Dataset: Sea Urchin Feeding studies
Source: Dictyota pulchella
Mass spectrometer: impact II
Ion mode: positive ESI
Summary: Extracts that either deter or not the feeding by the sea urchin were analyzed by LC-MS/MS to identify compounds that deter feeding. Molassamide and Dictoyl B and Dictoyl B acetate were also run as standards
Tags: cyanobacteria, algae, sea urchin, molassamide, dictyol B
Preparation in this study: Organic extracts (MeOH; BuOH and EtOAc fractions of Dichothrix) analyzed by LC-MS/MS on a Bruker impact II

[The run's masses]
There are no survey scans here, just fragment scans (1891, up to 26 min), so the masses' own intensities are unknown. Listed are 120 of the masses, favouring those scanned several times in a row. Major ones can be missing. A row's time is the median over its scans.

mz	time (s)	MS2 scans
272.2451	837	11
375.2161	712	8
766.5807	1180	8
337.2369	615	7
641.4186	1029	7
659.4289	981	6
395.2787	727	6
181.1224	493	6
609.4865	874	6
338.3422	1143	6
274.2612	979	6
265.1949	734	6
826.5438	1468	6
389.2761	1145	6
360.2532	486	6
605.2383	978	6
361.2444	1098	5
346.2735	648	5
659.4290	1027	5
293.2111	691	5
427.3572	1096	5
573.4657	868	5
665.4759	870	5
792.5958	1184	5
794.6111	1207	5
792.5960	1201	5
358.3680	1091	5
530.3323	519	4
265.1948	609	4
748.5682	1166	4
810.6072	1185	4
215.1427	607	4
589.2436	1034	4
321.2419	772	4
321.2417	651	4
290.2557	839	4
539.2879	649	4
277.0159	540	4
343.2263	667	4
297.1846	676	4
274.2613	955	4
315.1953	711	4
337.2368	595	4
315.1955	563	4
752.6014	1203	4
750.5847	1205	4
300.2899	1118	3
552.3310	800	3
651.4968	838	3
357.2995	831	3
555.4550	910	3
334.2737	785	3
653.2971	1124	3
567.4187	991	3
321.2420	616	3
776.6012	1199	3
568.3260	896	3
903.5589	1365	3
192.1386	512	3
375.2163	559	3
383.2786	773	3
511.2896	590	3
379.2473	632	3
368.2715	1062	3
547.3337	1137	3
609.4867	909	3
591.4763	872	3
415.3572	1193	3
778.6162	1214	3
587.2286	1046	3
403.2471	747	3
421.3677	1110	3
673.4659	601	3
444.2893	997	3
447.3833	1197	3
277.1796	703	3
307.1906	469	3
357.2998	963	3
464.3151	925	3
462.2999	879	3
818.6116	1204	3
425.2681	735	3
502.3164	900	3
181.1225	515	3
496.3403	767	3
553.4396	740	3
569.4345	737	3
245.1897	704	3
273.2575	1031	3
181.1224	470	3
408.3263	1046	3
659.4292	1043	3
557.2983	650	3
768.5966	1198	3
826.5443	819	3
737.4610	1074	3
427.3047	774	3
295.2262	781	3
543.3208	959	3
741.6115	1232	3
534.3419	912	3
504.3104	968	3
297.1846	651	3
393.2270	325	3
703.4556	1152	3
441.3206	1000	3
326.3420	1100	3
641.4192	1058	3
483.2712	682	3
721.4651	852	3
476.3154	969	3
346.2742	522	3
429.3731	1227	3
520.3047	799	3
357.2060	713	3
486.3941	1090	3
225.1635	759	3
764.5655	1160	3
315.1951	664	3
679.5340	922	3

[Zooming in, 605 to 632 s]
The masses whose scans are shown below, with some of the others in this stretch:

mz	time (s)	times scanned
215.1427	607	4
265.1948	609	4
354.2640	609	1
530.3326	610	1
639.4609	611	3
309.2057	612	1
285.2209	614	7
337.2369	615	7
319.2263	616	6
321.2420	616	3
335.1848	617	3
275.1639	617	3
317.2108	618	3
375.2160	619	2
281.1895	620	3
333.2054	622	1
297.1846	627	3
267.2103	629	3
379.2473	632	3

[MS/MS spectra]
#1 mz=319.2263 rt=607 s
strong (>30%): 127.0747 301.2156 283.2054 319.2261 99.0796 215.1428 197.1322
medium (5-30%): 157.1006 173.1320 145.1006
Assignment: Composition C20H31O3+; not identified further.
Peaks: 99.0796 C6H11O+ | 127.0747 C7H11O2+ | 215.1428 C15H19O+ | 283.2054 C20H27O+ (loss of 2 H2O) | 301.2156 C20H29O2+ (loss of H2O) | 319.2261 C20H31O3+ precursor

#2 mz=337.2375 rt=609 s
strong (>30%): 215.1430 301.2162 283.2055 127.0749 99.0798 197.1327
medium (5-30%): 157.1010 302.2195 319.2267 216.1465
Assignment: Composition C20H33O4+; not identified further.
Peaks: 99.0798 C6H11O+ | 127.0749 C7H11O2+ | 283.2055 C20H27O+ (loss of 3 H2O) | 301.2162 C20H29O2+ (loss of 2 H2O) | 319.2267 C20H31O3+ (loss of H2O)

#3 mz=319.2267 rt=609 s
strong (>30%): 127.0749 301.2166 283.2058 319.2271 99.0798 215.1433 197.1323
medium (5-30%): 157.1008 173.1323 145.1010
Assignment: Composition C20H31O3+; not identified further.
Peaks: 99.0798 C6H11O+ | 127.0749 C7H11O2+ | 215.1433 C15H19O+ | 283.2058 C20H27O+ (loss of 2 H2O) | 301.2166 C20H29O2+ (loss of H2O) | 319.2271 C20H31O3+ precursor

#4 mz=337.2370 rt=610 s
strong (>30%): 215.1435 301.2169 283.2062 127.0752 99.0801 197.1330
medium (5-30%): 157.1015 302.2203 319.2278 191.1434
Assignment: Composition C20H33O4+; not identified further.

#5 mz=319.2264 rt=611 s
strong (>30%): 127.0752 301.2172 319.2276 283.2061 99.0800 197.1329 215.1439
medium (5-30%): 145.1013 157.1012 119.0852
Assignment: Composition C20H31O3+; not identified further.
Peaks: 99.0800 C6H11O+ | 119.0852 C9H11+ | 127.0752 C7H11O2+ | 319.2276 C20H31O3+ precursor

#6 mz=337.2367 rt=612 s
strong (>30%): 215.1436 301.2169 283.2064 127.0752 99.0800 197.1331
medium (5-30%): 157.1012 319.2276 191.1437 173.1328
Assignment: Composition C20H33O4+; not identified further.

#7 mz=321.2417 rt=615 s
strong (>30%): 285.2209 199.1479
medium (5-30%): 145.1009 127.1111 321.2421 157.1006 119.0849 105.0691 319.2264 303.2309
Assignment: Composition C20H33O3+; not identified further.
Peaks: 105.0691 C8H9+ | 119.0849 C9H11+ | 127.1111 C8H15O+ | 285.2209 C20H29O+ (loss of 2 H2O) | 303.2309 C20H31O2+ (loss of H2O) | 321.2421 C20H33O3+ precursor

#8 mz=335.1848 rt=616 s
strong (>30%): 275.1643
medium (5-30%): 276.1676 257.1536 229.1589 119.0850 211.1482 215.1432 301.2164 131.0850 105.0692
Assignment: Likely formula C19H26O5 ([M+H]+, ion C19H27O5+).
Peaks: 105.0692 C8H9+ | 119.0850 C9H11+ | 215.1432 C15H19O+ | 229.1589 C16H21O+ | 257.1536 C17H21O2+ (loss of C2H6O3) | 275.1643 C17H23O3+ (loss of C2H4O2)

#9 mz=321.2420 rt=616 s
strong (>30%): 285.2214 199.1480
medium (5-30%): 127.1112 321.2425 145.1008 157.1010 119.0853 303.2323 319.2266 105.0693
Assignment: Composition C20H33O3+; not identified further.
Peaks: 105.0693 C8H9+ | 119.0853 C9H11+ | 127.1112 C8H15O+ | 285.2214 C20H29O+ (loss of 2 H2O) | 303.2323 C20H31O2+ (loss of H2O) | 321.2425 C20H33O3+ precursor

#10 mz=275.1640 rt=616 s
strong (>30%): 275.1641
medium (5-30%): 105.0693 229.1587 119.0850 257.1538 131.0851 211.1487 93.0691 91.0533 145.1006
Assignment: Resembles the [M+H]+ spectrum of parthenolide (C=C1C(=O)OC2C1CCC(C)=CCCC1(C)OC21, m/z 249.1485); the precursor differs by +C2H2. Ion C17H23O3+, neutral C17H22O3. The link is tentative.
Peaks: 91.0533 C7H7+ | 93.0691 C7H9+ | 105.0693 C8H9+ | 119.0850 C9H11+ | 229.1587 C16H21O+ (loss of CH2O2) | 257.1538 C17H21O2+ (loss of H2O) | 275.1641 C17H23O3+ precursor

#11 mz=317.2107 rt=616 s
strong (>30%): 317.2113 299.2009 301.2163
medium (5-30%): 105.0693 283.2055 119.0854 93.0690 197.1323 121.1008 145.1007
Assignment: Composition C20H29O3+; not identified further.
Peaks: 93.0690 C7H9+ | 105.0693 C8H9+ | 119.0854 C9H11+ | 299.2009 C20H27O2+ (loss of H2O) | 317.2113 C20H29O3+ precursor

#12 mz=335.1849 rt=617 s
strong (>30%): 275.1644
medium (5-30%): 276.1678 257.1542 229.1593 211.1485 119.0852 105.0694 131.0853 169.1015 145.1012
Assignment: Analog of 2(3H)-Furanone, 5-[4-[1-(acetyloxy)-4-oxo-5-[(2Z)-2-penten-1-yl]-2-cyclopenten-1-yl]butyl]dihydro- (CCC=CCC1C(=O)C=CC1(CCCCC1CCC(=O)O1)OC(C)=O); mass difference -14.0157, -CH2. That gives C19H26O5 ([M+H]+). Treat the relationship as a lead only.
Peaks: 105.0694 C8H9+ | 119.0852 C9H11+ | 275.1644 C17H23O3+ (loss of C2H4O2)

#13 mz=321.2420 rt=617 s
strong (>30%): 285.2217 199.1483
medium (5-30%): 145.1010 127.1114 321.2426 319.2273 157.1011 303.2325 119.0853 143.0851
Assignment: Composition C20H33O3+; not identified further.
Peaks: 119.0853 C9H11+ | 127.1114 C8H15O+ | 143.0851 C11H11+ | 285.2217 C20H29O+ (loss of 2 H2O) | 321.2426 C20H33O3+ precursor

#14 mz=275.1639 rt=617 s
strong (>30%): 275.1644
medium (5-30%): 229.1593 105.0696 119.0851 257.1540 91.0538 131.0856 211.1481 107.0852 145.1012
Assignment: Composition C17H23O3+; not identified further.
Peaks: 91.0538 C7H7+ | 105.0696 C8H9+ | 107.0852 C8H11+ | 119.0851 C9H11+ | 257.1540 C17H21O2+ (loss of H2O) | 275.1644 C17H23O3+ precursor

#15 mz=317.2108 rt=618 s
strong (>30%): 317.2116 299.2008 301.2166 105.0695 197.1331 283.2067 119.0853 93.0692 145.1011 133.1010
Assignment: Composition C20H29O3+; not identified further.
Peaks: 93.0692 C7H9+ | 105.0695 C8H9+ | 119.0853 C9H11+ | 299.2008 C20H27O2+ (loss of H2O) | 317.2116 C20H29O3+ precursor

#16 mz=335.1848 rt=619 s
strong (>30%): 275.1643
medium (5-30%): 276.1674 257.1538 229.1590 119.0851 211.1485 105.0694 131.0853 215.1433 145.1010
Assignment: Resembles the [M+H]+ spectrum of 2(3H)-Furanone, 5-[4-[1-(acetyloxy)-4-oxo-5-[(2Z)-2-penten-1-yl]-2-cyclopenten-1-yl]butyl]dihydro- (CCC=CCC1C(=O)C=CC1(CCCCC1CCC(=O)O1)OC(C)=O, m/z 349.2010); the precursor differs by -CH2. So [M+H]+ of C19H26O5. Treat the relationship as a lead only.
Peaks: 105.0694 C8H9+ | 119.0851 C9H11+ | 215.1433 C15H19O+ | 229.1590 C16H21O+ | 257.1538 C17H21O2+ (loss of C2H6O3) | 275.1643 C17H23O3+ (loss of C2H4O2)

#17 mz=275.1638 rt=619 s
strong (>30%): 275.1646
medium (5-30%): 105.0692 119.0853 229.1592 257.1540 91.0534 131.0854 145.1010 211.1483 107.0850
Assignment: Composition C17H23O3+; not identified further.
Peaks: 91.0534 C7H7+ | 105.0692 C8H9+ | 107.0850 C8H11+ | 119.0853 C9H11+ | 257.1540 C17H21O2+ (loss of H2O) | 275.1646 C17H23O3+ precursor

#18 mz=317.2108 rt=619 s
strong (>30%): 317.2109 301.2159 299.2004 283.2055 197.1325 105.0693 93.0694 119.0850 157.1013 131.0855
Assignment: Composition C20H29O3+; not identified further.
Peaks: 93.0694 C7H9+ | 105.0693 C8H9+ | 119.0850 C9H11+ | 299.2004 C20H27O2+ (loss of H2O) | 317.2109 C20H29O3+ precursor

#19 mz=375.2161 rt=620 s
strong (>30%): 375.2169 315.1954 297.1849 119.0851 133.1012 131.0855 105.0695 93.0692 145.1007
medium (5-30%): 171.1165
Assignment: Composition C22H31O5+; not identified further.
Peaks: 93.0692 C7H9+ | 105.0695 C8H9+ | 119.0851 C9H11+ | 297.1849 C20H25O2+ (loss of C2H6O3) | 315.1954 C20H27O3+ (loss of C2H4O2) | 375.2169 C22H31O5+ precursor

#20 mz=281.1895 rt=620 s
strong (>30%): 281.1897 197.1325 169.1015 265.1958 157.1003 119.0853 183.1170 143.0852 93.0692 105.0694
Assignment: Composition C20H25O+; not identified further. Class: Prenol lipids.
Peaks: 93.0692 C7H9+ | 105.0694 C8H9+ | 119.0853 C9H11+ | 143.0852 C11H11+ | 281.1897 C20H25O+ precursor

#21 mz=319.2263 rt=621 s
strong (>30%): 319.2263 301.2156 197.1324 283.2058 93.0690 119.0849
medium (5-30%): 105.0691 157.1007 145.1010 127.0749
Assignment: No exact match. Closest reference: pregnenolone, CC(=O)C1CCC2C3CC=C4CC(O)CCC4(C)C3CCC12C ([M+H]+ 317.2475), shifted by +1.9793 (+O -CH2). Likely C20H30O3, observed as [M+H]+. The link is tentative.
Peaks: 93.0690 C7H9+ | 105.0691 C8H9+ | 119.0849 C9H11+ | 283.2058 C20H27O+ (loss of 2 H2O) | 301.2156 C20H29O2+ (loss of H2O) | 319.2263 C20H31O3+ precursor

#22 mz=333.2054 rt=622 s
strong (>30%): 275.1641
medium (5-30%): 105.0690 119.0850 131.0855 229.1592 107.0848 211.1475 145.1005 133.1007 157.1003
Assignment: Composition C20H29O4+; not identified further.
Peaks: 105.0690 C8H9+ | 107.0848 C8H11+ | 119.0850 C9H11+ | 275.1641 C17H23O3+ (loss of C3H6O)

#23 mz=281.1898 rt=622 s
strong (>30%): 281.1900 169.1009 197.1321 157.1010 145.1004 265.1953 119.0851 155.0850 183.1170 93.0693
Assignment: Composition C20H25O+; not identified further.
Peaks: 93.0693 C7H9+ | 119.0851 C9H11+ | 155.0850 C12H11+ | 281.1900 C20H25O+ precursor

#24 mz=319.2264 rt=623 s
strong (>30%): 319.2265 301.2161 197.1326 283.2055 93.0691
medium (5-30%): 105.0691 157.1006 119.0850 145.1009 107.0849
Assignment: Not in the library, but it fragments like pregnenolone (CC(=O)C1CCC2C3CC=C4CC(O)CCC4(C)C3CCC12C) offset by +1.9793 = +O -CH2. Ion C20H31O3+, neutral C20H30O3. The link is tentative.
Peaks: 93.0691 C7H9+ | 105.0691 C8H9+ | 107.0849 C8H11+ | 119.0850 C9H11+ | 283.2055 C20H27O+ (loss of 2 H2O) | 301.2161 C20H29O2+ (loss of H2O) | 319.2265 C20H31O3+ precursor

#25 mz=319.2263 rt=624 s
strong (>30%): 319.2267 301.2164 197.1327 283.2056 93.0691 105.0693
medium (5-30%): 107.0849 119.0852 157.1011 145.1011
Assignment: Composition C20H31O3+; not identified further.
Peaks: 93.0691 C7H9+ | 105.0693 C8H9+ | 107.0849 C8H11+ | 119.0852 C9H11+ | 283.2056 C20H27O+ (loss of 2 H2O) | 301.2164 C20H29O2+ (loss of H2O) | 319.2267 C20H31O3+ precursor

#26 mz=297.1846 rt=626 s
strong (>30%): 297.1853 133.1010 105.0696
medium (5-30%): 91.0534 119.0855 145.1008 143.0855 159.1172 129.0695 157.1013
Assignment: Composition C20H25O2+; not identified further.
Peaks: 91.0534 C7H7+ | 105.0696 C8H9+ | 119.0855 C9H11+ | 129.0695 C10H9+ | 143.0855 C11H11+ | 297.1853 C20H25O2+ precursor

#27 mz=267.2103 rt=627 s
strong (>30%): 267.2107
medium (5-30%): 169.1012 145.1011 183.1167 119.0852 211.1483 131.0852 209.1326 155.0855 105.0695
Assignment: Composition C20H27+; not identified further.
Peaks: 105.0695 C8H9+ | 119.0852 C9H11+ | 155.0855 C12H11+ | 209.1326 C16H17+ (loss of C4H10) | 267.2107 C20H27+ precursor

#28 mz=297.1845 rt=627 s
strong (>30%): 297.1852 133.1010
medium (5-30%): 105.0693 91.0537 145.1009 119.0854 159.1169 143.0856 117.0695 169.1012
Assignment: Composition C20H25O2+; not identified further.
Peaks: 91.0537 C7H7+ | 105.0693 C8H9+ | 117.0695 C9H9+ | 119.0854 C9H11+ | 143.0856 C11H11+ | 297.1852 C20H25O2+ precursor

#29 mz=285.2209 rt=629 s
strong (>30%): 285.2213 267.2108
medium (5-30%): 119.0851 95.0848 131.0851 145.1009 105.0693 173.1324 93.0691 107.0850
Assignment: Composition C20H29O+; not identified further.
Peaks: 93.0691 C7H9+ | 95.0848 C7H11+ | 105.0693 C8H9+ | 107.0850 C8H11+ | 119.0851 C9H11+ | 267.2108 C20H27+ (loss of H2O) | 285.2213 C20H29O+ precursor

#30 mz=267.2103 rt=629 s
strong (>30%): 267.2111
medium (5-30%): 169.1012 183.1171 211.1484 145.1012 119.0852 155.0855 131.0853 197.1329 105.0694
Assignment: Composition C20H27+; not identified further.
Peaks: 105.0694 C8H9+ | 119.0852 C9H11+ | 155.0855 C12H11+ | 267.2111 C20H27+ precursor

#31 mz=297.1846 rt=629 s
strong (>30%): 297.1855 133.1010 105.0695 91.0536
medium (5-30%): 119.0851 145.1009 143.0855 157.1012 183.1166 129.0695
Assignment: Composition C20H25O2+; not identified further.
Peaks: 91.0536 C7H7+ | 105.0695 C8H9+ | 119.0851 C9H11+ | 129.0695 C10H9+ | 143.0855 C11H11+ | 297.1855 C20H25O2+ precursor

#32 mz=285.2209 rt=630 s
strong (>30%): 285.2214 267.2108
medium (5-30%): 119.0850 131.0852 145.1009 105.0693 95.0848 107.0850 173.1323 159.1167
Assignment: Composition C20H29O+; not identified further.
Peaks: 95.0848 C7H11+ | 105.0693 C8H9+ | 107.0850 C8H11+ | 119.0850 C9H11+ | 267.2108 C20H27+ (loss of H2O) | 285.2214 C20H29O+ precursor

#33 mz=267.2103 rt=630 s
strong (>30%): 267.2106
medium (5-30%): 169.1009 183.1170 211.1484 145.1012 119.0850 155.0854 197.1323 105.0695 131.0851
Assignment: Composition C20H27+; not identified further.
Peaks: 105.0695 C8H9+ | 119.0850 C9H11+ | 155.0854 C12H11+ | 267.2106 C20H27+ precursor

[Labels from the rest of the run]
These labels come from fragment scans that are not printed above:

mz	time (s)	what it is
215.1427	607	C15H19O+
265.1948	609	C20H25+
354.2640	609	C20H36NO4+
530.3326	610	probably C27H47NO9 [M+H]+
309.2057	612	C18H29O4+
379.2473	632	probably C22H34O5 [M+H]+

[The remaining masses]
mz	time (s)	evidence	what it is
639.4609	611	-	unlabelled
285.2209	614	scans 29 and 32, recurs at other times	C20H29O+ (perhaps background, or a peak's tail)
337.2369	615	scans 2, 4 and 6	C20H33O4+
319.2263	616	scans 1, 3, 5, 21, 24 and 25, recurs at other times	probably C20H30O3 [M+H]+ (perhaps background, or a peak's tail)
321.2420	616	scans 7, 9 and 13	C20H33O3+
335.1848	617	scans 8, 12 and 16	probably C19H26O5 [M+H]+
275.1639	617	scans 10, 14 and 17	probably C17H22O3 [M+H]+
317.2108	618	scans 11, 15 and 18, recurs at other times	C20H29O3+ (perhaps background, or a peak's tail)
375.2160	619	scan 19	C22H31O5+
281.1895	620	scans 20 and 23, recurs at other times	C20H25O+ (perhaps background, or a peak's tail)
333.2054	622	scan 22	C20H29O4+
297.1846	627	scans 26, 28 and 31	C20H25O2+
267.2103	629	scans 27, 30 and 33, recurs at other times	C20H27+ (perhaps background, or a peak's tail)